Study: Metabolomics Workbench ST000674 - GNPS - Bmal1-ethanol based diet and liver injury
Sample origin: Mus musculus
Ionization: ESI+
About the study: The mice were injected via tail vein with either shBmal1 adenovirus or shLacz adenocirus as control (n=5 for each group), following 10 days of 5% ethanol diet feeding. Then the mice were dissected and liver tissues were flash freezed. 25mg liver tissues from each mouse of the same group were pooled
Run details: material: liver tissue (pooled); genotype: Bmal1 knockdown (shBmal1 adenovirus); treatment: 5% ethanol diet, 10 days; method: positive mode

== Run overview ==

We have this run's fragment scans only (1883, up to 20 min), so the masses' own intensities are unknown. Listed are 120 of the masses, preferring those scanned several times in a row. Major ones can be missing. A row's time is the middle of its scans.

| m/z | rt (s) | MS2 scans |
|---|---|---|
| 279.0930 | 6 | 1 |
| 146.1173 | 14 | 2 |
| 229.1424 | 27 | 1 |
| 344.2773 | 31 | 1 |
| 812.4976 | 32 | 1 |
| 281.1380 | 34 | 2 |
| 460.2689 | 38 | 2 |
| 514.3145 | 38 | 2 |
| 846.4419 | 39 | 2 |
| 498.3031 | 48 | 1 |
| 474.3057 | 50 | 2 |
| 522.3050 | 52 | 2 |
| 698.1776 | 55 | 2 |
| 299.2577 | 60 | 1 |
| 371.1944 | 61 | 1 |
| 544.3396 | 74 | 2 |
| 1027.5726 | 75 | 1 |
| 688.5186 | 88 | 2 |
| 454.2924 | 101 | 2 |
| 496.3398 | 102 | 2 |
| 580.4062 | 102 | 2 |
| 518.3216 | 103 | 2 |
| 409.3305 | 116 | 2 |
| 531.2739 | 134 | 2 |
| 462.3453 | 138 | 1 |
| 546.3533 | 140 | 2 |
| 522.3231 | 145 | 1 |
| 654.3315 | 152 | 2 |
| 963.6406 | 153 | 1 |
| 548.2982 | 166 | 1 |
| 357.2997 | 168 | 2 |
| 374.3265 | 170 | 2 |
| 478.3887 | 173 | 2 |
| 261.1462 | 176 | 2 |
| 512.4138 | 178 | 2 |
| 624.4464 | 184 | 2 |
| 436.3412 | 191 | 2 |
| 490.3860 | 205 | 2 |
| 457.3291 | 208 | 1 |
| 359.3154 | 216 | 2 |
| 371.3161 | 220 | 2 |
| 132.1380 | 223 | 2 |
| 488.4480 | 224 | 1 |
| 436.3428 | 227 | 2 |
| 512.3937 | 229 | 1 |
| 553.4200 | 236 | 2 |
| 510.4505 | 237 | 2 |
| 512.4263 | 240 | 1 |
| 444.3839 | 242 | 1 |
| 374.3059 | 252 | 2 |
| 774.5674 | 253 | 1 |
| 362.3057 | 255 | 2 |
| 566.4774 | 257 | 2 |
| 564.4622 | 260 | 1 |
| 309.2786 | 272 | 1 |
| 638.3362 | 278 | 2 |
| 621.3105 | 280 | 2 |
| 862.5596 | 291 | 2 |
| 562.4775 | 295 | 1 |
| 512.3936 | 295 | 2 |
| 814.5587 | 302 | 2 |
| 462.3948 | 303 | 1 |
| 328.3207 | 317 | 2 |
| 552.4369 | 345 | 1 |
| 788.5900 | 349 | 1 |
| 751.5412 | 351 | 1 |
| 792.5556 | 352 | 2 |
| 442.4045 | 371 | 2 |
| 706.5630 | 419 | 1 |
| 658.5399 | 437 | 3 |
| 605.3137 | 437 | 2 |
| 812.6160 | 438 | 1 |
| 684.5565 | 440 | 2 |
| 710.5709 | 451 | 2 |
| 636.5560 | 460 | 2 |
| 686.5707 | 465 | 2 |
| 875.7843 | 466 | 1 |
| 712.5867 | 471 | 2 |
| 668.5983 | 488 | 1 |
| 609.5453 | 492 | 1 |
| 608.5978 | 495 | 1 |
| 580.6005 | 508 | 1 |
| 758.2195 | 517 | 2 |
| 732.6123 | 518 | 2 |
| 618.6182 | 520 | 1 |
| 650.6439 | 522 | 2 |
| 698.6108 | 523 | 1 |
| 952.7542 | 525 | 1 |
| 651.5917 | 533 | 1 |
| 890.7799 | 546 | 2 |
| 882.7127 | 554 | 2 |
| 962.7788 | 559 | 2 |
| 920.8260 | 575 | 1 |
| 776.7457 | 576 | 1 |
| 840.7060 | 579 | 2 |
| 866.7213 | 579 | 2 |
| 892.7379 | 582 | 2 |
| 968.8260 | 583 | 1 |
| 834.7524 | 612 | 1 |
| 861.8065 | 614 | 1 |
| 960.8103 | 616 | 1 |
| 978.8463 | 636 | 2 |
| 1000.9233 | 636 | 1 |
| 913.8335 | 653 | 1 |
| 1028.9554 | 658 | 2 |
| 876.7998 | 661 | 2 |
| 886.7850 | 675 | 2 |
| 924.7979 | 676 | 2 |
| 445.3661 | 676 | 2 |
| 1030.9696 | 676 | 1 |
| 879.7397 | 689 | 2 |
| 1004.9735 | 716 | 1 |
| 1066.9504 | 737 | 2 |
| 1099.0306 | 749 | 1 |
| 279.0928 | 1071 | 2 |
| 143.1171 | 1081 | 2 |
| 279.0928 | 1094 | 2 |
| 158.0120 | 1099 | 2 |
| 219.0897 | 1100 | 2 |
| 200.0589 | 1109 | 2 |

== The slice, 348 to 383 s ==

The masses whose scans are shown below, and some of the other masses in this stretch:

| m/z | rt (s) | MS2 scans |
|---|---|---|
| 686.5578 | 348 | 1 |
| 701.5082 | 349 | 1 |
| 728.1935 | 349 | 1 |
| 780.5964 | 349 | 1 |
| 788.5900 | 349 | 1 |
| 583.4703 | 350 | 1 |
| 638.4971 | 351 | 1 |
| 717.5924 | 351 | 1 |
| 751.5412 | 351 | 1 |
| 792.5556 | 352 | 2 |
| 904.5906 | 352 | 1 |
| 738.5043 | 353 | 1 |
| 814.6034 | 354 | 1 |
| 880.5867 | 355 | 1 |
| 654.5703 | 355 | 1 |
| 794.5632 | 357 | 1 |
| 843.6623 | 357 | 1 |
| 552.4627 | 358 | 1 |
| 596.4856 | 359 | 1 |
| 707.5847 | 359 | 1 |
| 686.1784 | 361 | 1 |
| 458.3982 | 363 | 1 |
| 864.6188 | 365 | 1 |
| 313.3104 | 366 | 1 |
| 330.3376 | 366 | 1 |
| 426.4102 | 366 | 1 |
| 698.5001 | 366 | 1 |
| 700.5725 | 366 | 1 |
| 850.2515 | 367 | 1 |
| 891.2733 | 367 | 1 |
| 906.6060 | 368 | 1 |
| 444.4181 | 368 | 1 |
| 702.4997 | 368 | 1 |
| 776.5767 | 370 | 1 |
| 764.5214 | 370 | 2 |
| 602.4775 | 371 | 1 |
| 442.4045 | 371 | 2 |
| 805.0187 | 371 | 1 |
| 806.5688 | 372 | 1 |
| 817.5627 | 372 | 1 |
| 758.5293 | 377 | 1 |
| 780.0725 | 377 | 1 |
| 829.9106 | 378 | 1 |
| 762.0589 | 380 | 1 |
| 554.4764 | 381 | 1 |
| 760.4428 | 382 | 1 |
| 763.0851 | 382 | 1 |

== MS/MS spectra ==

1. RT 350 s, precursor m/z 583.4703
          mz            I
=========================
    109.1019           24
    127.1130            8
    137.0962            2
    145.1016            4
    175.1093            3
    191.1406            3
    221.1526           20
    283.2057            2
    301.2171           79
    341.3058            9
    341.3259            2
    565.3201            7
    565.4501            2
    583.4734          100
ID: Best ion formula, uncertain: C38H63O4+. Estimated probability 0.66.
Fragment ions: 109.1019 C8H13+ | 145.1016 C11H13+ | 221.1526 C14H21O2+ | 301.2171 C20H29O2+ | 341.3058 C21H41O3+ | 583.4734 C38H63O4+ precursor

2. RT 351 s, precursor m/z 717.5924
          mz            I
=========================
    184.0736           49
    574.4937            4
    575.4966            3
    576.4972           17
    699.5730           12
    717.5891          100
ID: SM 35:1;O2, C40H81N2O6P, [M+H]+; sphingomyelin by its class-specific fragments.
Fragment ions: 184.0736 C5H15NO4P+ | 574.4937 C33H69NO4P+ | 717.5891 C40H82N2O6P+ precursor

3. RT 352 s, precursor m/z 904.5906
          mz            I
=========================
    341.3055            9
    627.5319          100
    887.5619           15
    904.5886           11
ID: Ion C47H87NO13P+, likely [M+NH4]+ of C47H83O13P; structure open. Estimated probability 0.99. Likely class: Glycerophospholipids.
Fragment ions: 341.3055 C21H41O3+ | 627.5319 C41H71O4+ | 887.5619 C47H84O13P+ loss of NH3 | 904.5886 C47H87NO13P+ precursor

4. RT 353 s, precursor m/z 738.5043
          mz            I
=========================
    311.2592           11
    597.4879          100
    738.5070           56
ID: The ion is C41H73NO8P+. Estimated probability 0.98. Likely class: Glycerophospholipids.
Fragment ions: 311.2592 C19H35O3+ | 597.4879 C39H65O4+ | 738.5070 C41H73NO8P+ precursor

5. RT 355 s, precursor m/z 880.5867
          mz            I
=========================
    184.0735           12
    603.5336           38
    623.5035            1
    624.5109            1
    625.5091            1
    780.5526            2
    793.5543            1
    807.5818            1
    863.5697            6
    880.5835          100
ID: The ion is best explained as C45H87NO13P+.
Fragment ions: 184.0735 C5H15NO4P+ | 603.5336 C39H71O4+ | 780.5526 C44H79NO8P+ | 863.5697 C45H84O13P+ loss of NH3 | 880.5835 C45H87NO13P+ precursor

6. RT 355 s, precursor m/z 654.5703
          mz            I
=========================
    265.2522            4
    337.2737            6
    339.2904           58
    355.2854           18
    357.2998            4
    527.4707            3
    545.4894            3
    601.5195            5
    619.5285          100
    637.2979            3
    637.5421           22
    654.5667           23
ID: Best ion formula, uncertain: C39H76NO6+.
Fragment ions: 337.2737 C21H37O3+ | 339.2904 C21H39O3+ | 355.2854 C21H39O4+ | 601.5195 C39H69O4+ loss of 2 H2O + NH3 | 619.5285 C39H71O5+ loss of H2O + NH3 | 637.5421 C39H73O6+ loss of NH3 | 654.5667 C39H76NO6+ precursor

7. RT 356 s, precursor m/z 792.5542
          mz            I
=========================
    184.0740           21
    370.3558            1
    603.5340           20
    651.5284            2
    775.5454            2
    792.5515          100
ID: Best ion formula, uncertain: C45H79NO8P+. A better scan would help confirm this. Estimated probability 0.77.
Fragment ions: 184.0740 C5H15NO4P+ | 603.5340 C39H71O4+ | 792.5515 C45H79NO8P+ precursor

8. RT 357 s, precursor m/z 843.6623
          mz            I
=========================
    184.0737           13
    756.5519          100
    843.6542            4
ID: Ion C47H92N2O8P+, likely [M+NH4]+ of C47H88NO8P; structure open. Estimated probability 0.82.
Fragment ions: 184.0737 C5H15NO4P+ | 756.5519 C42H79NO8P+ loss of C5H13N | 843.6542 C47H92N2O8P+ precursor

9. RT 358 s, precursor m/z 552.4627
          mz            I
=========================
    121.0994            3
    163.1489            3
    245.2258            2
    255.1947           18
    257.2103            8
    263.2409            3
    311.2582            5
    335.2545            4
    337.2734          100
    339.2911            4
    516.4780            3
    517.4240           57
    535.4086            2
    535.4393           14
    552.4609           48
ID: The fragments point to diacylglycerol: DG 12:1_18:2, C33H58O5, [M+NH4]+.
Fragment ions: 255.1947 C15H27O3+ | 257.2103 C15H29O3+ | 311.2582 C19H35O3+ | 337.2734 C21H37O3+ | 339.2911 C21H39O3+ | 517.4240 C33H57O4+ loss of H2O + NH3 | 552.4609 C33H62NO5+ precursor

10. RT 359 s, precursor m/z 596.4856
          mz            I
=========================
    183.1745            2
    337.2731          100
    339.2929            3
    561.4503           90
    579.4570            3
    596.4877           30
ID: Mass differences fit H2O + NH3 to 561.4503. Tentative formulas, best first: C35H66NO6+, score 0.43.

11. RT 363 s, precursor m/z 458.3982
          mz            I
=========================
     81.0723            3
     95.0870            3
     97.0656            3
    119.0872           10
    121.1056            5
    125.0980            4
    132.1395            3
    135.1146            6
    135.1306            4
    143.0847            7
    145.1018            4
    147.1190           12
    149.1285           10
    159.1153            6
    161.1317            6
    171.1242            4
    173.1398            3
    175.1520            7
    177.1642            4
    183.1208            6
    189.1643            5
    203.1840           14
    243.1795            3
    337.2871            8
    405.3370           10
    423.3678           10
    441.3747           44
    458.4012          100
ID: The ion is C30H52NO2+.

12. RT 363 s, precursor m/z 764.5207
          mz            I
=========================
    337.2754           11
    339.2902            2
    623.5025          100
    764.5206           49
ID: [M+H]+ of PE 38:6, C43H74NO8P (rule-based lipid annotation).
Fragment ions: 337.2754 C21H37O3+ | 623.5025 C41H67O4+ | 764.5206 C43H75NO8P+ precursor

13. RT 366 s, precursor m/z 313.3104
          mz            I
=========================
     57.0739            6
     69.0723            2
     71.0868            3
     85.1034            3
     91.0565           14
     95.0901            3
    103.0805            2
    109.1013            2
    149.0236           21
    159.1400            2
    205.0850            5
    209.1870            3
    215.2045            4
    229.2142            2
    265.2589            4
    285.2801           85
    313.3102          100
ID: Best ion formula, uncertain: C20H41O2+. Estimated probability 0.70.
Fragment ions: 285.2801 C18H37O2+ loss of C2H4 | 313.3102 C20H41O2+ precursor
Chance of each structure for C20H40O2 [M+H]+: ethyl stearate, CCCCCCCCCCCCCCCCCC(=O)OCC (43%) | none of these (57%)

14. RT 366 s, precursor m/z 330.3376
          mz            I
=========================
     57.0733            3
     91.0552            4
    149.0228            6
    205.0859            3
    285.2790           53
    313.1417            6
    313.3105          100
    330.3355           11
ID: A weak lead: FA 18:0 ethyl ester, C20H40O2, [M+NH4]+. Estimated probability 0.64.
Fragment ions: 285.2790 C18H37O2+ loss of C2H7N | 313.3105 C20H41O2+ loss of NH3 | 330.3355 C20H44NO2+ precursor

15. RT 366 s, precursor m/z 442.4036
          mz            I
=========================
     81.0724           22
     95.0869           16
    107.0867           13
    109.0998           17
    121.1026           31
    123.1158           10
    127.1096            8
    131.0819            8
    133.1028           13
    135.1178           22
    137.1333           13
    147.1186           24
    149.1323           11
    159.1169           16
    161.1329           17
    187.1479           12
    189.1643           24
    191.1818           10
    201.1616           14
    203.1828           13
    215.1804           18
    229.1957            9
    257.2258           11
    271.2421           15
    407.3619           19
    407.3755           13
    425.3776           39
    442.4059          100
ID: The ion is C30H52NO+. A better scan would help confirm this.

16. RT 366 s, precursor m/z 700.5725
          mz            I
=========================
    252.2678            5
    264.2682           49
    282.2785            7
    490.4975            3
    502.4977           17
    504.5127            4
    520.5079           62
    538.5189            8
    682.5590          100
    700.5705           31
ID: hexosylceramide; HexCer 18:1;O2/16:0; C40H77NO8; [M+H]+.
Fragment ions: 252.2678 C17H34N+ | 264.2682 C18H34N+ | 282.2785 C18H36NO+ | 502.4977 C34H64NO+ | 504.5127 C34H66NO+ | 520.5079 C34H66NO2+ | 538.5189 C34H68NO3+ | 682.5590 C40H76NO7+ loss of H2O | 700.5705 C40H78NO8+ precursor

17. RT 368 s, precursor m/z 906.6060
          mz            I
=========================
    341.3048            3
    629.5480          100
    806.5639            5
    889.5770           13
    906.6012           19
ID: Lipid: PI 38:3 (C47H85O13P, [M+NH4]+).
Fragment ions: 629.5480 C41H73O4+ | 889.5770 C47H86O13P+ loss of NH3 | 906.6012 C47H89NO13P+ precursor

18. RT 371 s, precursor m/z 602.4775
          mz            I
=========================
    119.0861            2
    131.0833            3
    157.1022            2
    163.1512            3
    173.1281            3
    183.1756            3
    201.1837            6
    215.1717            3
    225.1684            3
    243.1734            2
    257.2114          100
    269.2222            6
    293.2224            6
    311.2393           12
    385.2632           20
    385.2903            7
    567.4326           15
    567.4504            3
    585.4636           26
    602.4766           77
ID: Best ion formula, uncertain: C37H64NO5+.
Fragment ions: 257.2114 C15H29O3+ | 385.2632 C24H35NO3+• | 602.4766 C37H64NO5+ precursor

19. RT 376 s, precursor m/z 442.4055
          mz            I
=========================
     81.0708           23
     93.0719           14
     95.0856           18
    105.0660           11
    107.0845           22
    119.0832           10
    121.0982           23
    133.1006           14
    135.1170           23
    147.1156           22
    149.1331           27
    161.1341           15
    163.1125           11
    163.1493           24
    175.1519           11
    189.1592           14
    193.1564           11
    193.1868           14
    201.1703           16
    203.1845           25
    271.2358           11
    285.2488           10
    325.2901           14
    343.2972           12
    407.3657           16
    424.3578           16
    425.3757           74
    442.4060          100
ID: Best ion formula, uncertain: C30H52NO+.

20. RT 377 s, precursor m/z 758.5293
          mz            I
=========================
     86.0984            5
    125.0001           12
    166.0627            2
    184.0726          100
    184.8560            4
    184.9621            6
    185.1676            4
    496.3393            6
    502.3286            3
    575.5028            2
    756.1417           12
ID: Tentative formulas, best first: C39H78NNaO9P+, score 0.16.

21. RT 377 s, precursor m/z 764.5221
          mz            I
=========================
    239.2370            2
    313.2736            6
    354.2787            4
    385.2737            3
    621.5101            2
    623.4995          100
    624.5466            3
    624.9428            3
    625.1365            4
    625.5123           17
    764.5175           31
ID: PE 38:6, C43H74NO8P, [M+H]+; phosphatidylethanolamine by its class-specific fragments.
Fragment ions: 313.2736 C19H37O3+ | 764.5175 C43H75NO8P+ precursor

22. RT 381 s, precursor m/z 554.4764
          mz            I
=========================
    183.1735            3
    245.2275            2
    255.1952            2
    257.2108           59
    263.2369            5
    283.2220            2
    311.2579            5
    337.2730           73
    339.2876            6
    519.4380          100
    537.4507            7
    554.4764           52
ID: DG 12:0_18:2, C33H60O5, [M+NH4]+; diacylglycerol by its class-specific fragments. Double-bond positions are not determined.
Fragment ions: 257.2108 C15H29O3+ | 263.2369 C18H31O+ | 311.2579 C19H35O3+ | 337.2730 C21H37O3+ | 339.2876 C21H39O3+ | 519.4380 C33H59O4+ loss of H2O + NH3 | 537.4507 C33H61O5+ loss of NH3 | 554.4764 C33H64NO5+ precursor

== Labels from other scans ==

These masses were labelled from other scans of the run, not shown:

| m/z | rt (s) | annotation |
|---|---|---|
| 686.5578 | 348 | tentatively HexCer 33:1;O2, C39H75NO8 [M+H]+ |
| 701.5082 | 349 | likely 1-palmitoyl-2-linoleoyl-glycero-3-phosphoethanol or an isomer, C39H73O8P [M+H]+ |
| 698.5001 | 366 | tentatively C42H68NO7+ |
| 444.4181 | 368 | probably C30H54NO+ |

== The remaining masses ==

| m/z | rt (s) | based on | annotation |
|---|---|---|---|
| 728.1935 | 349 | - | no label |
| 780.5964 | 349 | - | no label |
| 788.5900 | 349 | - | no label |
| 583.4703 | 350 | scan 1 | tentatively C38H63O4+ |
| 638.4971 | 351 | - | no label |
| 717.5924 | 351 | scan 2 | SM 35:1;O2, C40H81N2O6P [M+H]+ |
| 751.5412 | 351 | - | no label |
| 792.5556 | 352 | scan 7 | tentatively C45H79NO8P+ |
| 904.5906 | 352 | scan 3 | probably C47H83O13P [M+NH4]+ |
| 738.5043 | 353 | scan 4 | C41H73NO8P+ |
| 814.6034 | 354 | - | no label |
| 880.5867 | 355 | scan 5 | C45H87NO13P+ |
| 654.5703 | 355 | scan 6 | tentatively C39H76NO6+ |
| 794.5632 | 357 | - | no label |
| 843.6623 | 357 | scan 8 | probably C47H88NO8P [M+NH4]+ |
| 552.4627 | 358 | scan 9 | DG 12:1_18:2, C33H58O5 [M+NH4]+ |
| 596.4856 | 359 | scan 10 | no label |
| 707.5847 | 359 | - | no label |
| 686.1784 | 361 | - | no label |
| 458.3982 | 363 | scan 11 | probably C30H52NO2+ |
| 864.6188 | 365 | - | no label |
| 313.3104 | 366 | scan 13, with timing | probably [M+H]+ of the molecule that gives 330.3376 (tentatively FA 18:0 ethyl ester) |
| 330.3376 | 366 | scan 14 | tentatively FA 18:0 ethyl ester, C20H40O2 [M+NH4]+ |
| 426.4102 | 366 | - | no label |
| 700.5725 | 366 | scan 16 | HexCer 18:1;O2/16:0, C40H77NO8 [M+H]+ |
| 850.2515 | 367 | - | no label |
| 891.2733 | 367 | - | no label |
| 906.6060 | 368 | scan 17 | PI 38:3, C47H85O13P [M+NH4]+ |
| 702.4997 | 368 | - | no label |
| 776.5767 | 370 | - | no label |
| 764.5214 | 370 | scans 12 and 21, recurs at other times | PE 38:6, C43H74NO8P [M+H]+ (perhaps background, or a peak's tail) |
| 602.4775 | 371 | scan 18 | tentatively C37H64NO5+ |
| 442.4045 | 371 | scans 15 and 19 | probably C30H52NO+ |
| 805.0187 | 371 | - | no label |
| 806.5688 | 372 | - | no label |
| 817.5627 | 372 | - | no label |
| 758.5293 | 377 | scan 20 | no label |
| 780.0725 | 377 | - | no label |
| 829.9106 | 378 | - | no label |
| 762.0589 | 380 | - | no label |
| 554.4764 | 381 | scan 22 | DG 12:0_18:2, C33H60O5 [M+NH4]+ |
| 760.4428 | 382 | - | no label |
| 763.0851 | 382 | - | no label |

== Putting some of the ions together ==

- At 366 s, 2 masses probably come from one molecule, tentatively FA 18:0 ethyl ester (C20H40O2): 330.3376 [M+NH4]+ and 313.3104 [M+H]+.